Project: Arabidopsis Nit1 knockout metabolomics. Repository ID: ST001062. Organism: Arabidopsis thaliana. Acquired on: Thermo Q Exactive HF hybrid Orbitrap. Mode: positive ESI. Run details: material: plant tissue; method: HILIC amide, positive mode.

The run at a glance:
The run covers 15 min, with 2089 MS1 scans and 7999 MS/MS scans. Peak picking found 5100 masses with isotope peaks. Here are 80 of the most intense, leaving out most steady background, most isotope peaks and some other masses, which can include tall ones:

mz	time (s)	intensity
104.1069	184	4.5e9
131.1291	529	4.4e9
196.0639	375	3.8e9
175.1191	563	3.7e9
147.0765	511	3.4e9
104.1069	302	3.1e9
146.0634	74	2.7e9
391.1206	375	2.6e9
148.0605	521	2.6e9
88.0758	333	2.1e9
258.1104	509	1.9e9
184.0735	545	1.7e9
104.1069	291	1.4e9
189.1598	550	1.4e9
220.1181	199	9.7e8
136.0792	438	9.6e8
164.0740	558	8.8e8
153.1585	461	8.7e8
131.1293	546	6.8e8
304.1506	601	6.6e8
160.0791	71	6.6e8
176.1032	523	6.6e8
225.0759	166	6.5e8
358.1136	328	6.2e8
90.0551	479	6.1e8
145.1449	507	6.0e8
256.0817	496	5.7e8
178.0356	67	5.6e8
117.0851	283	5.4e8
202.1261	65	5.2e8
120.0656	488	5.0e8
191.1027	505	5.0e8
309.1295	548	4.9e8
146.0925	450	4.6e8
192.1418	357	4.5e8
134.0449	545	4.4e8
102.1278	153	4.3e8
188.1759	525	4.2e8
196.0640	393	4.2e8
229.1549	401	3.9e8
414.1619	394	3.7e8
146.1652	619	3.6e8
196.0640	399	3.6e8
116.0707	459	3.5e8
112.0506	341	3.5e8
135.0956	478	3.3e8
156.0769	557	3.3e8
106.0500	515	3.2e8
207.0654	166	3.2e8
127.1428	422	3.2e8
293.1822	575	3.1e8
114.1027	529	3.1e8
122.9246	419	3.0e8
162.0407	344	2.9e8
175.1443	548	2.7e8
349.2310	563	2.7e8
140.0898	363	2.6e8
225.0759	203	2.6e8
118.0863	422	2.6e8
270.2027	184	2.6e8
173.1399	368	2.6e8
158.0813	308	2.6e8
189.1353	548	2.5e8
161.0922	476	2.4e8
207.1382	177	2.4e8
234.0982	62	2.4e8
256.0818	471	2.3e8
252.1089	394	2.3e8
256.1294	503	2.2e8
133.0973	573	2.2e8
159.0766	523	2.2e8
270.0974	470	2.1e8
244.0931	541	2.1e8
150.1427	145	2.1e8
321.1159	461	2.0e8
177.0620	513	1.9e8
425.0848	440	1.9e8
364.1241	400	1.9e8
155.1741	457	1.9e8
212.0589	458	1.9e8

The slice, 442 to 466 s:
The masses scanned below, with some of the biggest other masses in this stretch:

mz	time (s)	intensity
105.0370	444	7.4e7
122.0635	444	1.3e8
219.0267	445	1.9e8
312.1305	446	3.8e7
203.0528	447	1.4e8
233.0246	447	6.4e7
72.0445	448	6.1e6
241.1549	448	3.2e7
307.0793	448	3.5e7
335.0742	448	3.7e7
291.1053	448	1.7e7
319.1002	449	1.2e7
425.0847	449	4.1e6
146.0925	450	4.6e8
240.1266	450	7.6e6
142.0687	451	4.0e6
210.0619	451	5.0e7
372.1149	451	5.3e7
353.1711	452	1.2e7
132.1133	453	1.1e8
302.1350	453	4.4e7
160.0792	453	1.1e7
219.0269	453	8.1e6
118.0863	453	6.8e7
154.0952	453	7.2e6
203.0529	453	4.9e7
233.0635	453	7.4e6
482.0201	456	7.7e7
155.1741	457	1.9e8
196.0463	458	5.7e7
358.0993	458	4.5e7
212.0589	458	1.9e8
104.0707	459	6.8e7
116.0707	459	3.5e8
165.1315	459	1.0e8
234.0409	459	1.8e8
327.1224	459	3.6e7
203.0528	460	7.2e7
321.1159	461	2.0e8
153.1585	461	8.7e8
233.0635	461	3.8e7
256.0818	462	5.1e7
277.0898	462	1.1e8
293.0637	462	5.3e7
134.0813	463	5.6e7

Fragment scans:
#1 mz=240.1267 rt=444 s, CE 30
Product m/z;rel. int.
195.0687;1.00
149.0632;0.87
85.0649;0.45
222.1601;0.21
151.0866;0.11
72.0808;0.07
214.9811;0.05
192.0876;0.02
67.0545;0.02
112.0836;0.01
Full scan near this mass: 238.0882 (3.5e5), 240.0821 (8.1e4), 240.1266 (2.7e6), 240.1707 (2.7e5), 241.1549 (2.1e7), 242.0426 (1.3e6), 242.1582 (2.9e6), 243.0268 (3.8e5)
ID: Tentative composition C9H22NO4S+.
Assigned peaks:
72.0808 C4H10N+
85.0649 C5H9O+
149.0632 C6H13O2S+ loss of C3H9NO2
195.0687 C7H15O4S+ loss of C2H7N

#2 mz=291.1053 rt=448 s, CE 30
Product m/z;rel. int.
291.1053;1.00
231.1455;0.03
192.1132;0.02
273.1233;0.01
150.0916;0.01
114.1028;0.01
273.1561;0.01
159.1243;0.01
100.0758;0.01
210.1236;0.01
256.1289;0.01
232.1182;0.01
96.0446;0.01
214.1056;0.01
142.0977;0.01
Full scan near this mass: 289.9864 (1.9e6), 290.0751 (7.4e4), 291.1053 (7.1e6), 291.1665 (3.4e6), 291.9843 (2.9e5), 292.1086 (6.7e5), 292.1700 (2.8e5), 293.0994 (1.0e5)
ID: Ion formula C10H20NaO8+; adduct and structure open. Another ion of the same compound would help confirm this.

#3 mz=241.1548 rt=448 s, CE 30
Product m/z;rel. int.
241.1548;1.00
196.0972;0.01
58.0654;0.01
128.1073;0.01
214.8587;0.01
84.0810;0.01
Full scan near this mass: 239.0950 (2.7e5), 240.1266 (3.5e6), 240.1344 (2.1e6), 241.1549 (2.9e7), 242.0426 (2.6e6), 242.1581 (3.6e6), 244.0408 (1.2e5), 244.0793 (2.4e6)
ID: Tentative composition C12H21N2O3+.
Assigned peaks:
58.0654 C3H8N+
84.0810 C5H10N+
128.1073 C7H14NO+
196.0972 C10H14NO3+ loss of C2H7N
241.1548 C12H21N2O3+ (precursor)

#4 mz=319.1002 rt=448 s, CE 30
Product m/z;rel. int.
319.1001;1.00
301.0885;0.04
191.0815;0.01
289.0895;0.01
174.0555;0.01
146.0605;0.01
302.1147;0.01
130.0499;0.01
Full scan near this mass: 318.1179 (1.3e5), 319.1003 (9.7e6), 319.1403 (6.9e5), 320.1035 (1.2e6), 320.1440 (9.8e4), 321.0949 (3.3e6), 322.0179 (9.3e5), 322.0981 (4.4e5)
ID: Ion formula C11H20NaO9+; adduct and structure open. A better scan would help confirm this.

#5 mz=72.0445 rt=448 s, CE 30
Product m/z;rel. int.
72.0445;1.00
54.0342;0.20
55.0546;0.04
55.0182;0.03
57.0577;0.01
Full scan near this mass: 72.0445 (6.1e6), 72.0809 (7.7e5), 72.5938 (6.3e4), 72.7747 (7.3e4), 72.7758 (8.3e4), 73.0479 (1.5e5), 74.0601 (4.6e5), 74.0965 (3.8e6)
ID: C3H6NO+; most likely C3H5NO as [M+H]+. No structure assigned.
Possible structures for C3H5NO [M+H]+ (probability):
1-iminopropan-2-one, CC(=O)C=N (10%)
2-iminopropanal, CC(=N)C=O (7%)
3-hydroxypropanonitrile, N#CCCO (6%)
3-methyloxiran-2-imine, CC1OC1=N (5%)
not listed (72%)
Assigned peaks:
54.0342 C3H4N+ loss of H2O
55.0182 C3H3O+ loss of NH3
72.0445 C3H6NO+ (precursor)

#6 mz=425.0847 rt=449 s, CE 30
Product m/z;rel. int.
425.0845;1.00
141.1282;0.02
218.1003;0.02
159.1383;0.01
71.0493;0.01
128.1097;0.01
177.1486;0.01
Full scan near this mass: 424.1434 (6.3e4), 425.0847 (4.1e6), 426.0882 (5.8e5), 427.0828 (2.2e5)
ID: Tentatively Sinapic acid O-glucoside, COc1cc(C=CC(=O)O)cc(OC)c1OC1OC(CO)C(O)C(O)C1O or a related isomer (C17H22O10, [M+K]+). Another ion of the same compound would help confirm this.
Assigned peaks:
71.0493 C4H7O+
141.1282 C9H17O+
159.1383 C9H19O2+
425.0845 C17H22KO10+ (precursor)

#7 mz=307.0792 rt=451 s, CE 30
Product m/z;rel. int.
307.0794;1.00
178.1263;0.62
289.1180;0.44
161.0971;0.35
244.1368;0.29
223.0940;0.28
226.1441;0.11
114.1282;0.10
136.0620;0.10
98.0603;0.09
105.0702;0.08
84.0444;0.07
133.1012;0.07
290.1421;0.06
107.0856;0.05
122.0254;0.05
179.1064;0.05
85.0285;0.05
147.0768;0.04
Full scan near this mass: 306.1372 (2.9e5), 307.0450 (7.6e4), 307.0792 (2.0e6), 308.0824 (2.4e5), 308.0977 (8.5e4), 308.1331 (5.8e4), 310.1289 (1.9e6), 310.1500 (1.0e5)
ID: Tentative composition C10H20KO8+. Another ion of the same compound would help confirm this. Much of the strong signal is not assigned to this ion.

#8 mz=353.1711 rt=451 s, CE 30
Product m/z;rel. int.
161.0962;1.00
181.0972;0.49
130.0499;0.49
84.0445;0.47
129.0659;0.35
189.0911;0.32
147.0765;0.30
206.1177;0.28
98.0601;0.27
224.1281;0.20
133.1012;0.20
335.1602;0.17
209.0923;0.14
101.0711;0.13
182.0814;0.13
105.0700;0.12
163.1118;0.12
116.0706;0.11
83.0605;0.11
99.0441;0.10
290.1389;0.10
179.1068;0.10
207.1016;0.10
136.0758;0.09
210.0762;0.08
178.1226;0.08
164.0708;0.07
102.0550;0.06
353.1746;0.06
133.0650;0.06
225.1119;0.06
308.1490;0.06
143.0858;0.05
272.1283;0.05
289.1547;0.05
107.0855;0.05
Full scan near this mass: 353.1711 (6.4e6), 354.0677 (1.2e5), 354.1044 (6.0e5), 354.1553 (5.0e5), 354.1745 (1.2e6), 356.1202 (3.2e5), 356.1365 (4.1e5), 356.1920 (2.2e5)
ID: C17H25N2O6+; most likely C17H24N2O6 as [M+H]+. No structure assigned. Likely class: Carboxylic acids and derivatives.
Assigned peaks:
83.0605 C4H7N2+
84.0445 C4H6NO+
98.0601 C5H8NO+
99.0441 C5H7O2+
101.0711 C4H9N2O+
102.0550 C4H8NO2+
105.0700 C8H9+
107.0855 C8H11+
116.0706 C5H10NO2+
129.0659 C5H9N2O2+
130.0499 C5H8NO3+
133.0650 C9H9O+
133.1012 C10H13+
136.0758 C8H10NO+
143.0858 C11H11+
147.0765 C5H11N2O3+
161.0962 C11H13O+
163.1118 C11H15O+
164.0708 C9H10NO2+
178.1226 C11H16NO+
179.1068 C11H15O2+
181.0972 C9H13N2O2+
182.0814 C9H12NO3+
189.0911 C12H13O2+
206.1177 C12H16NO2+
207.1016 C12H15O3+
209.0923 C10H13N2O3+
210.0762 C10H12NO4+
224.1281 C12H18NO3+
225.1119 C12H17O4+
272.1283 C16H18NO3+
289.1547 C16H21N2O3+ loss of CH2O2 + H2O
290.1389 C16H20NO4+ loss of CH5NO2
308.1490 C16H22NO5+ loss of CH3NO
335.1602 C17H23N2O5+ loss of H2O
353.1746 C17H25N2O6+ (precursor)

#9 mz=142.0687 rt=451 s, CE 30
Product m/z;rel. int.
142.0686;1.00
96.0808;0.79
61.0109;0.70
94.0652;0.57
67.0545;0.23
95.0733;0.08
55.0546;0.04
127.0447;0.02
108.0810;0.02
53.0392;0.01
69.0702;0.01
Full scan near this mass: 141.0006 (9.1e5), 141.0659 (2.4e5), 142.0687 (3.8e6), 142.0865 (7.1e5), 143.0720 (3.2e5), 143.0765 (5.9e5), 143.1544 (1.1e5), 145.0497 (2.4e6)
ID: Ion formula C7H12NS+; adduct and structure open.
Assigned peaks:
55.0546 C4H7+ loss of C3H5NS
61.0109 C2H5S+ loss of C5H7N
67.0545 C5H7+ loss of C2H5NS
94.0652 C6H8N+ loss of CH4S
96.0808 C6H10N+ loss of CH2S
142.0686 C7H12NS+ (precursor)

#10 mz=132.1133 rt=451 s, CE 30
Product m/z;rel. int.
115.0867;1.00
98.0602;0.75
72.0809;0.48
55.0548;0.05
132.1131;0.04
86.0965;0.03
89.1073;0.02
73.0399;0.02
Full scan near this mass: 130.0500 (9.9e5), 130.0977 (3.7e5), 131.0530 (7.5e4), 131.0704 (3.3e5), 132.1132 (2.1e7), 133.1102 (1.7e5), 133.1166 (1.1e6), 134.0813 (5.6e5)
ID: [M+H]+ of C5H13N3O; best candidate, uncertain: N-carbamoylputrescine, NCCCCNC(N)=O. Likely class: Carboximidic acids and derivatives.
Possible structures for C5H13N3O [M+H]+ (probability):
N-carbamoylputrescine, NCCCCNC(N)=O (69%)
not listed (31%)
Assigned peaks:
55.0548 C4H7+ loss of CH7N3O
72.0809 C4H10N+ loss of CH4N2O
115.0867 C5H11N2O+ loss of NH3
132.1131 C5H14N3O+ (precursor)

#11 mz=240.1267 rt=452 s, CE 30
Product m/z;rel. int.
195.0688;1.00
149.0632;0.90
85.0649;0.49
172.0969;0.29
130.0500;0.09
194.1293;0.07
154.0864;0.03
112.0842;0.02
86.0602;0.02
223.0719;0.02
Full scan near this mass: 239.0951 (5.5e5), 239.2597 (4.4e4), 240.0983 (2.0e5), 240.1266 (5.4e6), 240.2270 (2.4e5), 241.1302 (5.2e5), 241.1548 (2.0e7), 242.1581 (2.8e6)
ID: Tentative composition C9H22NO4S+.
Assigned peaks:
85.0649 C5H9O+
130.0500 C5H8NO3+
149.0632 C6H13O2S+ loss of C3H9NO2
172.0969 C8H14NO3+
195.0688 C7H15O4S+ loss of C2H7N

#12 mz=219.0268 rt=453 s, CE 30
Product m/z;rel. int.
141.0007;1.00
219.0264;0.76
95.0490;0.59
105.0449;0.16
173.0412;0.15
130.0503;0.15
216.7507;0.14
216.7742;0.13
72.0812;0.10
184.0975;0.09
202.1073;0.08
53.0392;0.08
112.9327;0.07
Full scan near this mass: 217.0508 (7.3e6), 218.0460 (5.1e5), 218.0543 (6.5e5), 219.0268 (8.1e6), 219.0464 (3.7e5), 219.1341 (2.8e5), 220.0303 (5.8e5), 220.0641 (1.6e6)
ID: Low-mass fragments fit 130.0503 C5H8NO3+, 95.0490 C6H7O+. No formula scored well. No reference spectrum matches.

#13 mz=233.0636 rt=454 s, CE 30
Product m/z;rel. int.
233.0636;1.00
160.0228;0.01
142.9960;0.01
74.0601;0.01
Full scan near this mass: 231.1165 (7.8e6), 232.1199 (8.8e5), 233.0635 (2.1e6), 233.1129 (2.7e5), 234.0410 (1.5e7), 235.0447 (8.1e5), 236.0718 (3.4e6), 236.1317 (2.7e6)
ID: Ion formula C7H14NaO7+; adduct and structure open. A better scan would help confirm this.

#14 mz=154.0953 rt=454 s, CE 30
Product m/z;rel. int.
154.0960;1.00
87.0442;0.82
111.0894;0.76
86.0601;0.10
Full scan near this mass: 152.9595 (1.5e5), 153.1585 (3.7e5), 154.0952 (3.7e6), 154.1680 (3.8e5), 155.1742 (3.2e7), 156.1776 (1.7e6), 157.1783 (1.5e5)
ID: Elutes with scan 10, and the two masses fit one molecule, C5H13N3O, as [M+H]+ there and [M+Na]+ here. That would make the ion C5H13N3NaO+.
Possible structures for C5H13N3O [M+Na]+ (probability):
N-carbamoylputrescine, NCCCCNC(N)=O (13%)
2-(dimethylamino)ethylurea, CN(C)CCNC(N)=O (7%)
not listed (80%)
Assigned peaks:
86.0601 C4H8NO+ loss of CH5N2Na
111.0894 C4H12N2Na+ loss of HNCO
154.0960 C5H13N3NaO+ (precursor)

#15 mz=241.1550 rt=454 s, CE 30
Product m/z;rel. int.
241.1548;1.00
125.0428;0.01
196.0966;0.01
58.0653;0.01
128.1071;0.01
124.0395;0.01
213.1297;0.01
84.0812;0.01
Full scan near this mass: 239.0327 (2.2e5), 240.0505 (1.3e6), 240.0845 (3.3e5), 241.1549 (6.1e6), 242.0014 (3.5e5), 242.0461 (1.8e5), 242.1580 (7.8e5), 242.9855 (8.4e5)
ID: Tentative composition C12H21N2O3+.
Assigned peaks:
58.0653 C3H8N+
84.0812 C5H10N+
124.0395 C6H6NO2+
128.1071 C7H14NO+
196.0966 C10H14NO3+ loss of C2H7N
241.1548 C12H21N2O3+ (precursor)

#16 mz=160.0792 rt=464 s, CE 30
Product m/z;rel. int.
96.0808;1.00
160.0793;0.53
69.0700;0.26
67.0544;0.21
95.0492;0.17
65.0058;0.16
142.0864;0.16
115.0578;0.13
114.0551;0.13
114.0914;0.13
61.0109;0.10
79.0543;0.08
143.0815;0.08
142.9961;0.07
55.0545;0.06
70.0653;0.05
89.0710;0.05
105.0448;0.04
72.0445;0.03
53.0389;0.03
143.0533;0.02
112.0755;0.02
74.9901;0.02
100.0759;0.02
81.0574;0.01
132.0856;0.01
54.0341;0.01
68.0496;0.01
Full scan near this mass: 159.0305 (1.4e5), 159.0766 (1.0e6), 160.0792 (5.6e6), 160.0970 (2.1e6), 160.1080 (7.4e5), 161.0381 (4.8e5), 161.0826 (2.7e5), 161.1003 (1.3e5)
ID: Ion formula C7H14NOS+; adduct and structure open.
Assigned peaks:
55.0545 C4H7+
61.0109 C2H5S+ loss of C5H9NO
65.0058 CH5OS+ loss of C6H9N
67.0544 C5H7+ loss of C2H7NOS
69.0700 C5H9+ loss of C2H5NOS
70.0653 C4H8N+ loss of C3H6OS
79.0543 C6H7+
95.0492 C6H7O+
96.0808 C6H10N+ loss of CH4OS
114.0914 C6H12NO+ loss of CH2S
115.0578 C6H11S+ loss of CH3NO
160.0793 C7H14NOS+ (precursor)

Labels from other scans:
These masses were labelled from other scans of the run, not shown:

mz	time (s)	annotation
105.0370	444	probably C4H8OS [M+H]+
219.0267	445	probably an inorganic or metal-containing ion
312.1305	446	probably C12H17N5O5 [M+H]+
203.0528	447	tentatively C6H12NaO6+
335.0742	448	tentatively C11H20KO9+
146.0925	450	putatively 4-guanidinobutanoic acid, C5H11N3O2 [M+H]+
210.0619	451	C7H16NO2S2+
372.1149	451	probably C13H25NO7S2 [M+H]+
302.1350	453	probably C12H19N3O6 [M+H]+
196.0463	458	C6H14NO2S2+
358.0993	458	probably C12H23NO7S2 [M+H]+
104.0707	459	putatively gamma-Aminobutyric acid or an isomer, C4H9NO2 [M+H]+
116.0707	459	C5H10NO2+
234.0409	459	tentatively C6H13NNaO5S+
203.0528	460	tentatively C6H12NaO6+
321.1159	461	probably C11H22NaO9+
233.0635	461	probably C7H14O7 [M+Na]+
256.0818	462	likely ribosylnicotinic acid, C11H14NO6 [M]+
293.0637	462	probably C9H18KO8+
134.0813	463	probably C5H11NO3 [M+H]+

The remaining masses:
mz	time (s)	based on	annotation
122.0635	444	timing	probably [M+NH4]+ of the molecule that gives 105.0370 (C4H8OS)
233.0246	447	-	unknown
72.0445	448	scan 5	probably C3H5NO [M+H]+
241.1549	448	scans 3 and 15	tentatively C12H21N2O3+
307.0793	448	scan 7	tentatively C10H20KO8+ (the spectrum may be mixed)
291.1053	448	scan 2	probably C10H20NaO8+
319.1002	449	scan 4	probably C11H20NaO9+
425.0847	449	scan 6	tentatively Sinapic acid O-glucoside or an isomer, C17H22O10 [M+K]+
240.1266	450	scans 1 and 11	tentatively C9H22NO4S+
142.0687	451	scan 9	C7H12NS+
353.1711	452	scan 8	probably C17H24N2O6 [M+H]+
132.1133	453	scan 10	tentatively N-carbamoylputrescine, C5H13N3O [M+H]+
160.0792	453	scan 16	C7H14NOS+
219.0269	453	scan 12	unknown
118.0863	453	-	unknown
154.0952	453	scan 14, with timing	probably [M+Na]+ of the molecule that gives 132.1133 (tentatively N-carbamoylputrescine)
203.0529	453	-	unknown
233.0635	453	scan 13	probably C7H14NaO7+
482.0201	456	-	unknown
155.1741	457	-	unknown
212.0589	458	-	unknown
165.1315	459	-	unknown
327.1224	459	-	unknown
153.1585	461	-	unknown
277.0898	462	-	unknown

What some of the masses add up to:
- At 444 s, 2 masses probably come from one molecule, C4H8OS: 105.0370 [M+H]+ and 122.0635 [M+NH4]+.
- At 453 s, 2 masses probably come from one molecule, tentatively N-carbamoylputrescine (C5H13N3O): 132.1133 [M+H]+ and 154.0952 [M+Na]+.